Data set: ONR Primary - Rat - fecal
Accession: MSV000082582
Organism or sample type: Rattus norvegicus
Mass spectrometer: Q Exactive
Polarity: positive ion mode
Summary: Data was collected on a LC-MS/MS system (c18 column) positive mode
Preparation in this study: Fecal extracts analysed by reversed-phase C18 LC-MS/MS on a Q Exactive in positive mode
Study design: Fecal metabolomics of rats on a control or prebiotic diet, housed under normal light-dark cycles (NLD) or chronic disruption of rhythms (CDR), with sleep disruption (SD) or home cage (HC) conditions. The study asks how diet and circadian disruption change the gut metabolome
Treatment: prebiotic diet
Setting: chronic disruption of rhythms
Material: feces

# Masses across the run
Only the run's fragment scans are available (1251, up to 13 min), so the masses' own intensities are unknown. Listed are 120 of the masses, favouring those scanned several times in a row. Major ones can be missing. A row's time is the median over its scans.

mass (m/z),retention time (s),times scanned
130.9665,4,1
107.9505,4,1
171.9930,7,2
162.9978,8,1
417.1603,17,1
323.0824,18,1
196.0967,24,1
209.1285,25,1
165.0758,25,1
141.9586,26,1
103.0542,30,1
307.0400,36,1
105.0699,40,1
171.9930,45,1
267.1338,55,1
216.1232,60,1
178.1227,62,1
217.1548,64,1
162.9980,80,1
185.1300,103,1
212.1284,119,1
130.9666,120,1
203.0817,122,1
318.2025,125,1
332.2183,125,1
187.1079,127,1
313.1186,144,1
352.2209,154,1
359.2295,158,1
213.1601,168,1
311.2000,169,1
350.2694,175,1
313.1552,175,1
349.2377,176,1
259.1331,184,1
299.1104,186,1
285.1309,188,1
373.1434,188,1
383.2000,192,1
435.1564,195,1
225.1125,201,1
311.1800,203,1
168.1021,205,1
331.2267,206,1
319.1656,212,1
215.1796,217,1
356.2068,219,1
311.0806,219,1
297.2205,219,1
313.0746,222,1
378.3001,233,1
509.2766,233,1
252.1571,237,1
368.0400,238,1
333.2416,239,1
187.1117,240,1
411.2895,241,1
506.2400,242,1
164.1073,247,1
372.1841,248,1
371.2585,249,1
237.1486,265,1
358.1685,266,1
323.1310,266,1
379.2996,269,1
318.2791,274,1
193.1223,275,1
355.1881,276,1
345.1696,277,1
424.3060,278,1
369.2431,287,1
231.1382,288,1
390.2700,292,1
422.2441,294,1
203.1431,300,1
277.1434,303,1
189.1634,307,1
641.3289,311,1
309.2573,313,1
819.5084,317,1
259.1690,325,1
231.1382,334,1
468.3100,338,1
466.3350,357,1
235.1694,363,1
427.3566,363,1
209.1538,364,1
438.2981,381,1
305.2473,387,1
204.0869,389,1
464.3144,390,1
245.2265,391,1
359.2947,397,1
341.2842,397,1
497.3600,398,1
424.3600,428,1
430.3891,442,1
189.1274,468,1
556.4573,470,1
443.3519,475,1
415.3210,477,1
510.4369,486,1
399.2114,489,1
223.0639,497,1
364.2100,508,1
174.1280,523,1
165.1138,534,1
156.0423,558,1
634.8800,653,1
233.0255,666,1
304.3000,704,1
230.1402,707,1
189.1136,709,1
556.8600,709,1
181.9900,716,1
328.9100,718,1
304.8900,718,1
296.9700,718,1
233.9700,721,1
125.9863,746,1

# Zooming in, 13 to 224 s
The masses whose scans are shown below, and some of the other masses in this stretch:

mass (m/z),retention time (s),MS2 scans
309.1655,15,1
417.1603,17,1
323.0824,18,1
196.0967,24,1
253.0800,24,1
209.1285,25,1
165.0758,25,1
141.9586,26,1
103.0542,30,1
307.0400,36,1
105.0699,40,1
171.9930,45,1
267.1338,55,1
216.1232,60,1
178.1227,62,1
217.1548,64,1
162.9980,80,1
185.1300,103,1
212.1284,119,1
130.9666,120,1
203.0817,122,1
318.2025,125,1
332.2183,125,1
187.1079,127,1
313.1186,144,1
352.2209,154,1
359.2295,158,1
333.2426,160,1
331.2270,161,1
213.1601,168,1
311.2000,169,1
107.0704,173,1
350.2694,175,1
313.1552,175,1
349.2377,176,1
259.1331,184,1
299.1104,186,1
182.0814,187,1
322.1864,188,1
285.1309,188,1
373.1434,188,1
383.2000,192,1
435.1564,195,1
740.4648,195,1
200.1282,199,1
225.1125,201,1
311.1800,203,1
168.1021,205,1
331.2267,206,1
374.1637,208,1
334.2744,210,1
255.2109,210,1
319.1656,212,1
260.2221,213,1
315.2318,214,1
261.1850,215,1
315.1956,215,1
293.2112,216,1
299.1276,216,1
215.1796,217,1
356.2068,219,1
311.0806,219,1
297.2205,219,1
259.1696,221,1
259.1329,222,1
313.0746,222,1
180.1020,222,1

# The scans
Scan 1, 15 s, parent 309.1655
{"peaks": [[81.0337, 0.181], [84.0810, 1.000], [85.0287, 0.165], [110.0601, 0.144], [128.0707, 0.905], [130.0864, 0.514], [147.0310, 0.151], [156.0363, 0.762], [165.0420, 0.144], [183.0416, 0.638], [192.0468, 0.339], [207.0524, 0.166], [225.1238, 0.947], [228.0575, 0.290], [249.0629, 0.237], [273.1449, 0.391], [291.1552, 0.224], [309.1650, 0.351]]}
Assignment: Ion C12H25N2O7+, likely [M+H]+ of C12H24N2O7; structure open. Confidence 0.82.
Fragment ions: 81.0337 = C5H5O+; 84.0810 = C5H10N+; 85.0287 = C4H5O2+; 110.0601 = C6H8NO+; 128.0707 = C6H10NO2+ (loss of C6H15NO5); 130.0864 = C6H12NO2+ (loss of C6H13NO5); 147.0310 = C8H5NO2+•; 165.0420 = C8H7NO3+•; 225.1238 = C11H17N2O3+; 273.1449 = C12H21N2O5+ (loss of 2 H2O); 291.1552 = C12H23N2O6+ (loss of H2O); 309.1650 = precursor
Chance of each structure for C12H24N2O7 [M+H]+: fructosyl-lysine, NC(CCCCNCC(=O)C(O)C(O)C(O)CO)C(=O)O: 0.28; NCCCCC(NCC(=O)C(O)C(O)C(O)CO)C(=O)O: 0.04; not listed: 0.68

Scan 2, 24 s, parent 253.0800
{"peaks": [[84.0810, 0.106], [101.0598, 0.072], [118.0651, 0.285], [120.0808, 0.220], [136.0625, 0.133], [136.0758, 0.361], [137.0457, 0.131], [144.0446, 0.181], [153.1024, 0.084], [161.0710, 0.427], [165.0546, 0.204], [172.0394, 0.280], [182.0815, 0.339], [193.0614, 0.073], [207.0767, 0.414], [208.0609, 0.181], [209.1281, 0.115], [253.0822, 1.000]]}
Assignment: Small ions: 153.1024 C8H13N2O+, 137.0457 C5H5N4O+, 136.0758 C8H10NO+, 120.0808 C8H10N+, 118.0651 C8H8N+, 101.0598 C5H9O2+, 84.0810 C5H10N+. Commonly read as 136.0758 (tyrosine immonium), 120.0808 (phenylalanine immonium), 84.0810 (lysine or pipecolate immonium), though other structures fit.

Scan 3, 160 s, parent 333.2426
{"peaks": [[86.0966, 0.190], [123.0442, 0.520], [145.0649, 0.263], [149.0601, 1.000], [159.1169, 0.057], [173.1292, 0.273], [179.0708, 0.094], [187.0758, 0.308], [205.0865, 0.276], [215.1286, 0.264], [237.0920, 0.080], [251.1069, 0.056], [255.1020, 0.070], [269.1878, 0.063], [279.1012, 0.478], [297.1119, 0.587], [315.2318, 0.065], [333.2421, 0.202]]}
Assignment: Small ions: 159.1169 C12H15+, 123.0442 C7H7O2+, 86.0966 C5H12N+. Commonly read as 86.0966 (leucine or isoleucine immonium), though other structures fit.

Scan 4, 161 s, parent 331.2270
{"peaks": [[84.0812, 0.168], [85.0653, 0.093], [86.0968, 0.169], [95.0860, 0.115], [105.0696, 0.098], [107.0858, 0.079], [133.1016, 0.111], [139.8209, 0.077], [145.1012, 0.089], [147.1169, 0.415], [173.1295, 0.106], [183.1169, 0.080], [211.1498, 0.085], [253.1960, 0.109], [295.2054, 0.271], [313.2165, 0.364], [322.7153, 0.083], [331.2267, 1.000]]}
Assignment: Mass differences fit H2O to 313.2165, 2 H2O to 295.2054. Small ions: 147.1169 C11H15+, 145.1012 C11H13+, 133.1016 C10H13+, 107.0858 C8H11+, 105.0696 C8H9+, 95.0860 C7H11+, 86.0968 C5H12N+, 85.0653 C5H9O+, 84.0812 C5H10N+. Commonly read as 86.0968 (leucine or isoleucine immonium), 84.0812 (lysine or pipecolate immonium), though other structures fit.

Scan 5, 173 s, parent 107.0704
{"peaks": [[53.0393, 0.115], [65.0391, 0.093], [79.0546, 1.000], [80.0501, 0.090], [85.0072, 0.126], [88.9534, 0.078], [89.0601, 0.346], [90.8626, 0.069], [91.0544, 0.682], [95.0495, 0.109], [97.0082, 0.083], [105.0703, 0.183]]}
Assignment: Ion formula C4H11O3+; adduct and structure open. This scan alone may not settle the call.

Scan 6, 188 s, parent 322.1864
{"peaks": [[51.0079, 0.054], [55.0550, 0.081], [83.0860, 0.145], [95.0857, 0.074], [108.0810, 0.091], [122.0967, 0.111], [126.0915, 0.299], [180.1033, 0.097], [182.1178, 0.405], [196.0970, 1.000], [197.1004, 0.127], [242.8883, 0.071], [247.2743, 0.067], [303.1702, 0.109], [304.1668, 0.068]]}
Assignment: Small ions: 126.0915 C7H12NO+, 122.0967 C8H12N+, 108.0810 C7H10N+, 95.0857 C7H11+, 83.0860 C6H11+, 55.0550 C4H7+. Ranked ion formulas (unconfirmed): C14H28NO7+, score 0.08.

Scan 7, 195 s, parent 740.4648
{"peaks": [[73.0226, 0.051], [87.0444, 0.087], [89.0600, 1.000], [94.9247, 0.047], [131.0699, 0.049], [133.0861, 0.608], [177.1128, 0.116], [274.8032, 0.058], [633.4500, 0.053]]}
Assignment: [M+NH4]+ of C32H66O17, probably HO-PEG16-OH, OCCOCCOCCOCCOCCOCCOCCOCCOCCOCCOCCOCCOCCOCCOCCOCCO. Confidence 0.71. Likely class: Organooxygen compounds.
Fragment ions: 87.0444 = C4H7O2+; 89.0600 = C4H9O2+; 131.0699 = C6H11O3+; 133.0861 = C6H13O3+; 177.1128 = C8H17O4+
Chance of each structure for C32H66O17 [M+NH4]+: HO-PEG16-OH, OCCOCCOCCOCCOCCOCCOCCOCCOCCOCCOCCOCCOCCOCCOCCOCCO: 0.71; not listed: 0.29

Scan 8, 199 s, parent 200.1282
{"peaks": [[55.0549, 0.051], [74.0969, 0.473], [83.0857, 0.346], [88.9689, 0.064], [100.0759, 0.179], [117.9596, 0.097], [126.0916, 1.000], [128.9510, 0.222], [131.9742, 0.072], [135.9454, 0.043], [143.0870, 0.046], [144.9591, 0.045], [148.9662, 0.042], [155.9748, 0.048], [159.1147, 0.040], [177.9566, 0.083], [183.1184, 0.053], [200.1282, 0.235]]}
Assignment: Ion C10H18NO3+, likely [M+H]+ of C10H17NO3; structure open. This scan alone may not settle the call. Confidence 0.90.
Fragment ions: 55.0549 = C4H7+ (loss of C6H11NO3); 74.0969 = C4H12N+ (loss of C6H6O3); 83.0857 = C6H11+ (loss of C4H7NO3); 100.0759 = C5H10NO+ (loss of C5H8O2); 126.0916 = C7H12NO+ (loss of C3H6O2); 200.1282 = precursor

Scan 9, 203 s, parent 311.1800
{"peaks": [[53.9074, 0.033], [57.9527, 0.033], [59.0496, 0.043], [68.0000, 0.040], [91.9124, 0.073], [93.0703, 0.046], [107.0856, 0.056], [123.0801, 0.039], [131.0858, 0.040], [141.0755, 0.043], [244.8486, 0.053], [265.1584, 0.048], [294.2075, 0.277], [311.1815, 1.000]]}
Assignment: Small ions: 131.0858 C10H11+, 107.0856 C8H11+, 93.0703 C7H9+, 59.0496 C3H7O+.

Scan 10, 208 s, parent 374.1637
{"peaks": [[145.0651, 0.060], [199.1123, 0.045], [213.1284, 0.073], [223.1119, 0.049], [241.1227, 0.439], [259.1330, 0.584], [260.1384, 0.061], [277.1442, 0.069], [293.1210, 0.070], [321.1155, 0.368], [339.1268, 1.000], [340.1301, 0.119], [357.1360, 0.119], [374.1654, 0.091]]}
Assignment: Ion formula C17H28NO6S+; adduct and structure open. Confidence 0.98.
Fragment ions: 145.0651 = C10H9O+; 199.1123 = C14H15O+; 213.1284 = C15H17O+; 223.1119 = C16H15O+; 241.1227 = C16H17O2+; 259.1330 = C16H19O3+; 277.1442 = C16H21O4+; 293.1210 = C16H21O3S+; 321.1155 = C17H21O4S+ (loss of 2 H2O + NH3); 339.1268 = C17H23O5S+ (loss of H2O + NH3); 357.1360 = C17H25O6S+ (loss of NH3); 374.1654 = precursor

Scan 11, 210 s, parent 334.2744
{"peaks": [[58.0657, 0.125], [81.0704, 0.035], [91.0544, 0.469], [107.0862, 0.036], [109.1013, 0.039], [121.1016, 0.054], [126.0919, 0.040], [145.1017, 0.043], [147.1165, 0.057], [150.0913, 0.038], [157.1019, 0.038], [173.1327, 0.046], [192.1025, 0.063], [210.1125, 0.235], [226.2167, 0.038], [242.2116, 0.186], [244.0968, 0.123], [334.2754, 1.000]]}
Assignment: Ion C21H36NO2+, likely [M]+ of C21H36NO2; structure open. Confidence 0.92.
Fragment ions: 58.0657 = C3H8N+; 81.0704 = C6H9+; 91.0544 = C7H7+; 107.0862 = C8H11+; 109.1013 = C8H13+; 121.1016 = C9H13+; 126.0919 = C7H12NO+; 145.1017 = C11H13+ (loss of C10H23NO2); 147.1165 = C11H15+ (loss of C10H21NO2); 150.0913 = C9H12NO+ (loss of C12H24O); 157.1019 = C12H13+; 173.1327 = C13H17+ (loss of C8H19NO2); 192.1025 = C11H14NO2+ (loss of C10H22); 226.2167 = C14H28NO+ (loss of C7H8O); 242.2116 = C14H28NO2+ (loss of C7H8); 334.2754 = precursor
Chance of each structure for C21H36NO2 [M]+: C[N+](C)(CCCCCCCCCCCC(=O)O)Cc1ccccc1 (in silico): 0.22; not listed: 0.78

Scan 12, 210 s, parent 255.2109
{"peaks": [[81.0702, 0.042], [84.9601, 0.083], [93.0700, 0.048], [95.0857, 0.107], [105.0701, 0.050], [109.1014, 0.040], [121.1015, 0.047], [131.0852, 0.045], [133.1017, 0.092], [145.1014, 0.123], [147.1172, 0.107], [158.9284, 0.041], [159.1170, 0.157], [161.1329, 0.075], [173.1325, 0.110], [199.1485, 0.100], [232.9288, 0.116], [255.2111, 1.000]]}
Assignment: Ion formula C19H27+; adduct and structure open. Confidence 1.00.
Fragment ions: 81.0702 = C6H9+ (loss of C13H18); 93.0700 = C7H9+ (loss of C12H18); 95.0857 = C7H11+ (loss of C12H16); 105.0701 = C8H9+ (loss of C11H18); 109.1014 = C8H13+ (loss of C11H14); 121.1015 = C9H13+ (loss of C10H14); 131.0852 = C10H11+ (loss of C9H16); 133.1017 = C10H13+ (loss of C9H14); 145.1014 = C11H13+ (loss of C8H14); 147.1172 = C11H15+ (loss of C8H12); 159.1170 = C12H15+ (loss of C7H12); 161.1329 = C12H17+ (loss of C7H10); 173.1325 = C13H17+ (loss of C6H10); 199.1485 = C15H19+ (loss of C4H8); 255.2111 = precursor
Chance of each structure for C19H30O2 [M+H-2H2O]+: CC12C=CCC1C1C(O)CC3CC(O)CCC3(C)C1CC2: 0.08; CC12C=CC3C(CCC4CC(O)CCC43C)C1CCC2O: 0.05; Cetadiol, CC12CCC3C(CC=C4CC(O)CCC43C)C1CC(O)C2: 0.03; not listed: 0.84

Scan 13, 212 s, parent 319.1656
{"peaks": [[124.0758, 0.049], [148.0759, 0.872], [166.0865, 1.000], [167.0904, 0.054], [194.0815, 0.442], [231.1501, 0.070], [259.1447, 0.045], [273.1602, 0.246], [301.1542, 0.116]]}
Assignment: Ion C17H23N2O4+, likely [M+H]+ of C17H22N2O4; structure open. Confidence 0.95.
Fragment ions: 124.0758 = C7H10NO+ (loss of C10H13NO3); 148.0759 = C9H10NO+ (loss of C8H13NO3); 166.0865 = C9H12NO2+ (loss of C8H11NO2); 194.0815 = C10H12NO3+ (loss of C7H11NO); 231.1501 = C14H19N2O+ (loss of C3H4O3); 259.1447 = C15H19N2O2+ (loss of C2H4O2); 273.1602 = C16H21N2O2+ (loss of CH2O2); 301.1542 = C17H21N2O3+ (loss of H2O)

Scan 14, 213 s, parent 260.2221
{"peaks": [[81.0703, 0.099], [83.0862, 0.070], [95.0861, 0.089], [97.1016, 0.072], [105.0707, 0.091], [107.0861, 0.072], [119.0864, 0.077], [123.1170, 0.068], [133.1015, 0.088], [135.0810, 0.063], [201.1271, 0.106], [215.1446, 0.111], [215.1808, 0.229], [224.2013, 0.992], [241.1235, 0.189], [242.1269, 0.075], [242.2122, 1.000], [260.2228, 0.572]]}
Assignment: Ion C14H30NO3+, likely [M+H]+ of C14H29NO3; structure open. Confidence 0.96. Likely class: Fatty Acyls.
Fragment ions: 81.0703 = C6H9+; 83.0862 = C6H11+ (loss of C8H19NO3); 95.0861 = C7H11+; 97.1016 = C7H13+ (loss of C7H17NO3); 105.0707 = C8H9+; 107.0861 = C8H11+; 119.0864 = C9H11+; 123.1170 = C9H15+; 133.1015 = C10H13+; 135.0810 = C9H11O+; 224.2013 = C14H26NO+ (loss of 2 H2O); 242.2122 = C14H28NO2+ (loss of H2O); 260.2228 = precursor

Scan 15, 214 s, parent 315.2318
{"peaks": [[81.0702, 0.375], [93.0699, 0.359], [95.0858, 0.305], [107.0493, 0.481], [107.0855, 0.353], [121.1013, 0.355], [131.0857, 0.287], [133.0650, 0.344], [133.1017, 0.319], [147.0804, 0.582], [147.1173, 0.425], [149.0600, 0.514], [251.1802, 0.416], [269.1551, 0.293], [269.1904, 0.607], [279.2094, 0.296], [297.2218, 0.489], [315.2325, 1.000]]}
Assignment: Ion formula C21H31O2+; adduct and structure open. Confidence 1.00.
Fragment ions: 81.0702 = C6H9+; 93.0699 = C7H9+; 95.0858 = C7H11+; 107.0493 = C7H7O+; 107.0855 = C8H11+; 121.1013 = C9H13+ (loss of C12H18O2); 131.0857 = C10H11+ (loss of C11H20O2); 133.0650 = C9H9O+ (loss of C12H22O); 133.1017 = C10H13+ (loss of C11H18O2); 147.0804 = C10H11O+ (loss of C11H20O); 147.1173 = C11H15+ (loss of C10H16O2); 149.0600 = C9H9O2+ (loss of C12H22); 251.1802 = C19H23+; 269.1904 = C19H25O+ (loss of C2H6O); 297.2218 = C21H29O+ (loss of H2O); 315.2325 = precursor

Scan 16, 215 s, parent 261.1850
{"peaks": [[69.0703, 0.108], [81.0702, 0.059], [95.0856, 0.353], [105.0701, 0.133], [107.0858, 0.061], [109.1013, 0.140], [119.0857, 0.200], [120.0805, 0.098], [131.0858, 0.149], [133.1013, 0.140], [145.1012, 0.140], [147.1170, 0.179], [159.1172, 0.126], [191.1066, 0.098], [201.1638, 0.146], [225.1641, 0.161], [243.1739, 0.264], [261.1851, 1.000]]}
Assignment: Precursor ion composition C17H25O2+; no structure assigned.
Fragment ions: 69.0703 = C5H9+ (loss of C12H16O2); 81.0702 = C6H9+ (loss of C11H16O2); 95.0856 = C7H11+ (loss of C10H14O2); 105.0701 = C8H9+ (loss of C9H16O2); 107.0858 = C8H11+ (loss of C9H14O2); 109.1013 = C8H13+ (loss of C9H12O2); 119.0857 = C9H11+ (loss of C8H14O2); 131.0858 = C10H11+ (loss of C7H14O2); 133.1013 = C10H13+ (loss of C7H12O2); 145.1012 = C11H13+ (loss of C6H12O2); 147.1170 = C11H15+ (loss of C6H10O2); 159.1172 = C12H15+ (loss of C5H10O2); 191.1066 = C12H15O2+ (loss of C5H10); 201.1638 = C15H21+ (loss of C2H4O2); 225.1641 = C17H21+ (loss of 2 H2O); 243.1739 = C17H23O+ (loss of H2O); 261.1851 = precursor

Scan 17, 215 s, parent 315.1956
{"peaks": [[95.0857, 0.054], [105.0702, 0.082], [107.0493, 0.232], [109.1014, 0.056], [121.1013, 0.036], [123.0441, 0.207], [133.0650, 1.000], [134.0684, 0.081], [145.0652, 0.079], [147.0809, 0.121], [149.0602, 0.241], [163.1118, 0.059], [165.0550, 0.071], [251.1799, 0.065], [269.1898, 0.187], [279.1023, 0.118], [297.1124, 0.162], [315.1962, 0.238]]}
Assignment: Ion formula C20H27O3+; adduct and structure open. Confidence 1.00.
Fragment ions: 95.0857 = C7H11+; 105.0702 = C8H9+; 107.0493 = C7H7O+; 109.1014 = C8H13+; 123.0441 = C7H7O2+ (loss of C13H20O); 133.0650 = C9H9O+ (loss of C11H18O2); 145.0652 = C10H9O+ (loss of C10H18O2); 147.0809 = C10H11O+ (loss of C10H16O2); 149.0602 = C9H9O2+ (loss of C11H18O); 163.1118 = C11H15O+ (loss of C9H12O2); 165.0550 = C9H9O3+ (loss of C11H18); 251.1799 = C19H23+ (loss of CH2O2 + H2O); 269.1898 = C19H25O+ (loss of CH2O2); 315.1962 = precursor

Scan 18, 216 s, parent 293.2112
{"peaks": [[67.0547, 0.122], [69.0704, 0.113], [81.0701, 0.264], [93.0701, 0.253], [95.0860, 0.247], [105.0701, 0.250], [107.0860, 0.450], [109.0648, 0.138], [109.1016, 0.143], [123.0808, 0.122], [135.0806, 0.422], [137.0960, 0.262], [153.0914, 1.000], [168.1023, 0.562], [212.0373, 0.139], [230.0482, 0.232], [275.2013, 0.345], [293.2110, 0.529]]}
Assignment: Ion formula C18H29O3+; adduct and structure open. Confidence 0.99.
Fragment ions: 67.0547 = C5H7+; 69.0704 = C5H9+; 81.0701 = C6H9+; 93.0701 = C7H9+; 95.0860 = C7H11+ (loss of C11H18O3); 105.0701 = C8H9+ (loss of C10H20O3); 107.0860 = C8H11+ (loss of C10H18O3); 109.0648 = C7H9O+ (loss of C11H20O2); 109.1016 = C8H13+ (loss of C10H16O3); 123.0808 = C8H11O+ (loss of C10H18O2); 135.0806 = C9H11O+ (loss of C9H18O2); 137.0960 = C9H13O+ (loss of C9H16O2); 153.0914 = C9H13O2+ (loss of C9H16O); 275.2013 = C18H27O2+ (loss of H2O); 293.2110 = precursor

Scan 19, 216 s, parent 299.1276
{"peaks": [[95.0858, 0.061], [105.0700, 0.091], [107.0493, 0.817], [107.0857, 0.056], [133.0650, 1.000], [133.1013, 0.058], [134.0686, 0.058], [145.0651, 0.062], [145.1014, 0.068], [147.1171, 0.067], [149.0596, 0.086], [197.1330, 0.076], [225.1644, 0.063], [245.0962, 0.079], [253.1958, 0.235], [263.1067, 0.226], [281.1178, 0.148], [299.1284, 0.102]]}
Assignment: Formula C18H18O4, ion [M+H]+. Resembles Enterolactone (O=C1OCC(Cc2cccc(O)c2)C1Cc1cccc(O)c1) but not peak for peak; possibly an isomer. Belongs to Lignans, neolignans and related compounds > Furanoid lignans.
Fragment ions: 105.0700 = C8H9+ (loss of C10H10O4); 107.0493 = C7H7O+ (loss of C11H12O3); 133.0650 = C9H9O+ (loss of C9H10O3); 145.0651 = C10H9O+ (loss of C8H10O3); 149.0596 = C9H9O2+ (loss of C9H10O2); 245.0962 = C18H13O+ (loss of 3 H2O); 263.1067 = C18H15O2+ (loss of 2 H2O); 281.1178 = C18H17O3+ (loss of H2O); 299.1284 = precursor

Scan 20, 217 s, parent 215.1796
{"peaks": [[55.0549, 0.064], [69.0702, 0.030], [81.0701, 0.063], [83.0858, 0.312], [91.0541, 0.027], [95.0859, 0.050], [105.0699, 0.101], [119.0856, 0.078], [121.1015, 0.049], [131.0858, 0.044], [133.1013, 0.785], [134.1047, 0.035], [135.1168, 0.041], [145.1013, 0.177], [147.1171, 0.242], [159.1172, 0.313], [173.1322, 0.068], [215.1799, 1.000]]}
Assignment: Ion formula C16H23+; adduct and structure open. Confidence 1.00.
Fragment ions: 55.0549 = C4H7+ (loss of C12H16); 81.0701 = C6H9+ (loss of C10H14); 83.0858 = C6H11+ (loss of C10H12); 95.0859 = C7H11+ (loss of C9H12); 105.0699 = C8H9+ (loss of C8H14); 119.0856 = C9H11+ (loss of C7H12); 121.1015 = C9H13+ (loss of C7H10); 131.0858 = C10H11+ (loss of C6H12); 133.1013 = C10H13+ (loss of C6H10); 135.1168 = C10H15+ (loss of C6H8); 145.1013 = C11H13+ (loss of C5H10); 147.1171 = C11H15+ (loss of C5H8); 159.1172 = C12H15+ (loss of C4H8); 173.1322 = C13H17+ (loss of C3H6); 215.1799 = precursor

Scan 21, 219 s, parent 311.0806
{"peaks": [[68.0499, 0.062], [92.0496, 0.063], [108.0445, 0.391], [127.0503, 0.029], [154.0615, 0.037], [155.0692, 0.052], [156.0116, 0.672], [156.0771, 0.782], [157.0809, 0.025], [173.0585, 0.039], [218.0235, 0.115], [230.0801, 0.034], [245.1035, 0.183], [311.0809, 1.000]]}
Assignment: Sulfadimethoxine, C12H14N4O4S, [M+H]+, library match (level 2). SMILES COc1cc(NS(=O)(=O)c2ccc(N)cc2)nc(OC)n1 The isomer Sulfadoxine (COc1ncnc(NS(=O)(=O)c2ccc(N)cc2)c1OC) fits about as well.
Fragment ions: 92.0496 = C6H6N+; 108.0445 = C6H6NO+; 127.0503 = C5H7N2O2+ (loss of C7H8N2O2S); 154.0615 = C6H8N3O2+ (loss of C6H7NO2S); 156.0116 = C6H6NO2S+ (loss of C6H9N3O2); 156.0771 = C6H10N3O2+ (loss of C6H5NO2S); 218.0235 = C6H8N3O4S+ (loss of C6H7N); 245.1035 = C12H13N4O2+ (loss of H2O2S); 311.0809 = precursor

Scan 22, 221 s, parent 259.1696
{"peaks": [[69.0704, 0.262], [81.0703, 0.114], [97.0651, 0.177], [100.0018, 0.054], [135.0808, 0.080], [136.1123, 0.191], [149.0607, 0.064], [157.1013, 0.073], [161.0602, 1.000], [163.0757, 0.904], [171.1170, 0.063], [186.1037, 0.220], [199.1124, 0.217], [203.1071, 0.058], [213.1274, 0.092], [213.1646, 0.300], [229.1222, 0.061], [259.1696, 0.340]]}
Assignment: Ion formula C17H23O2+; adduct and structure open. Confidence 0.99.
Fragment ions: 69.0704 = C5H9+ (loss of C12H14O2); 81.0703 = C6H9+ (loss of C11H14O2); 97.0651 = C6H9O+ (loss of C11H14O); 135.0808 = C9H11O+ (loss of C8H12O); 149.0607 = C9H9O2+ (loss of C8H14); 157.1013 = C12H13+ (loss of C5H10O2); 161.0602 = C10H9O2+ (loss of C7H14); 163.0757 = C10H11O2+ (loss of C7H12); 171.1170 = C13H15+ (loss of C4H8O2); 186.1037 = C13H14O+•; 199.1124 = C14H15O+ (loss of C3H8O); 203.1071 = C13H15O2+ (loss of C4H8); 213.1274 = C15H17O+ (loss of C2H6O); 213.1646 = C16H21+ (loss of CH2O2); 229.1222 = C15H17O2+ (loss of C2H6); 259.1696 = precursor

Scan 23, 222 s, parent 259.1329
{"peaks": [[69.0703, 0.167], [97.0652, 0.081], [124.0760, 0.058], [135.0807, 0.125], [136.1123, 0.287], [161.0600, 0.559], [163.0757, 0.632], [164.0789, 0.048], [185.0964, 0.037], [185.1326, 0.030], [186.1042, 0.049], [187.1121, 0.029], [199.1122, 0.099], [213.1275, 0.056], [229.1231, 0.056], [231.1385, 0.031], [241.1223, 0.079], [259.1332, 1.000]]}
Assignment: Ion formula C16H19O3+; adduct and structure open. Confidence 1.00.
Fragment ions: 69.0703 = C5H9+ (loss of C11H10O3); 97.0652 = C6H9O+ (loss of C10H10O2); 135.0807 = C9H11O+ (loss of C7H8O2); 161.0600 = C10H9O2+ (loss of C6H10O); 163.0757 = C10H11O2+ (loss of C6H8O); 185.0964 = C13H13O+ (loss of C3H6O2); 185.1326 = C14H17+ (loss of C2H2O3); 187.1121 = C13H15O+ (loss of C3H4O2); 199.1122 = C14H15O+ (loss of C2H4O2); 213.1275 = C15H17O+ (loss of CH2O2); 229.1231 = C15H17O2+ (loss of CH2O); 231.1385 = C15H19O2+ (loss of CO); 241.1223 = C16H17O2+ (loss of H2O); 259.1332 = precursor

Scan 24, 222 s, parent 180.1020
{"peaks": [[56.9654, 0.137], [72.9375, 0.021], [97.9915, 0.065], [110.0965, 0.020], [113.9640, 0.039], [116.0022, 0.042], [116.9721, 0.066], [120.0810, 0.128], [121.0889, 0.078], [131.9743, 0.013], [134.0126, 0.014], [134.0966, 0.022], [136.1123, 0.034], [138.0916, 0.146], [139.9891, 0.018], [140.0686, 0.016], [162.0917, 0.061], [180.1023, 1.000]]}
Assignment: Ion formula C10H14NO2+; adduct and structure open. Confidence 0.99.
Fragment ions: 110.0965 = C7H12N+ (loss of C3H2O2); 120.0810 = C8H10N+ (loss of C2H4O2); 121.0889 = C8H11N+•; 134.0966 = C9H12N+ (loss of CH2O2); 136.1123 = C9H14N+ (loss of CO2); 138.0916 = C8H12NO+ (loss of C2H2O); 162.0917 = C10H12NO+ (loss of H2O); 180.1023 = precursor

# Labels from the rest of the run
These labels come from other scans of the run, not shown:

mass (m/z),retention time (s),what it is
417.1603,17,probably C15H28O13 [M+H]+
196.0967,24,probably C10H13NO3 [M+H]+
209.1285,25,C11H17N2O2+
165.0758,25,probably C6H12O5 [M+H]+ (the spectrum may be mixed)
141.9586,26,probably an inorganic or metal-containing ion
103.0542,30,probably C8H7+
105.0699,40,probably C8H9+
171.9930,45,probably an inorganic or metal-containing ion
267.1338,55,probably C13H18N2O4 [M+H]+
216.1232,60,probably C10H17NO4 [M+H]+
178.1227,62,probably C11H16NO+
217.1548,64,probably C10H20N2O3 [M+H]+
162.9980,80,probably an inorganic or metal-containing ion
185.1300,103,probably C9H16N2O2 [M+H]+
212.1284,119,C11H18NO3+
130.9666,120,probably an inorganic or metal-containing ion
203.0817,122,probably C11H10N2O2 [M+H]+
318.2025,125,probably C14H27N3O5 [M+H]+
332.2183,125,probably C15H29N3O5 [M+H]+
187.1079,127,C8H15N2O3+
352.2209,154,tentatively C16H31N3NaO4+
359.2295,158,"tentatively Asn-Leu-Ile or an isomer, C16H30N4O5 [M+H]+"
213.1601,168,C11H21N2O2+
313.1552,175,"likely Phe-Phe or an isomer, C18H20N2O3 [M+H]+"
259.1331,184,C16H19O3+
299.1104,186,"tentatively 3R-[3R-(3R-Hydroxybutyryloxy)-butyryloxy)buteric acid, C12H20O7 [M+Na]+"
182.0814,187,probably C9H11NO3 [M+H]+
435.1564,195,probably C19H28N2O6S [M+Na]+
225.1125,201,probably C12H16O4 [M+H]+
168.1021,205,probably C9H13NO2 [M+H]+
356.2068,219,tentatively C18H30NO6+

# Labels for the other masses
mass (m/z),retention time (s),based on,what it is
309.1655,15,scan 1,probably C12H24N2O7 [M+H]+
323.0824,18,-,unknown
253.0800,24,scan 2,unknown
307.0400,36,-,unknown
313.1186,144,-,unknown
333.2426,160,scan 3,unknown
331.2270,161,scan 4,unknown
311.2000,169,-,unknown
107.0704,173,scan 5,probably C4H11O3+
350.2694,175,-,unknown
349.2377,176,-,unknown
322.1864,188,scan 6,unknown
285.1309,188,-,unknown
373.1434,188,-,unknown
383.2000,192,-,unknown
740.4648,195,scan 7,"likely HO-PEG16-OH, C32H66O17 [M+NH4]+, usually a lab contaminant"
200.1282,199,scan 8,probably C10H17NO3 [M+H]+
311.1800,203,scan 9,unknown
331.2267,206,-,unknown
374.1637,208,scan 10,C17H28NO6S+
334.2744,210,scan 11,probably C21H36NO2 [M]+
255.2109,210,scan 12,C19H27+
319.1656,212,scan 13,probably C17H22N2O4 [M+H]+
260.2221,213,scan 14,probably C14H29NO3 [M+H]+
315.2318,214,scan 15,C21H31O2+
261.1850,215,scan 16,C17H25O2+
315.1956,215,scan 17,C20H27O3+
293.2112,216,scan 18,C18H29O3+
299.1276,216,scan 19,"tentatively Enterolactone or an isomer, C18H18O4 [M+H]+"
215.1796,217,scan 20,C16H23+
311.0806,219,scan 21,"putatively Sulfadimethoxine or an isomer, C12H14N4O4S [M+H]+, often an added standard"
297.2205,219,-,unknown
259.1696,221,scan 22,C17H23O2+
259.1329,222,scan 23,C16H19O3+
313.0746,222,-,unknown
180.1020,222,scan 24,C10H14NO2+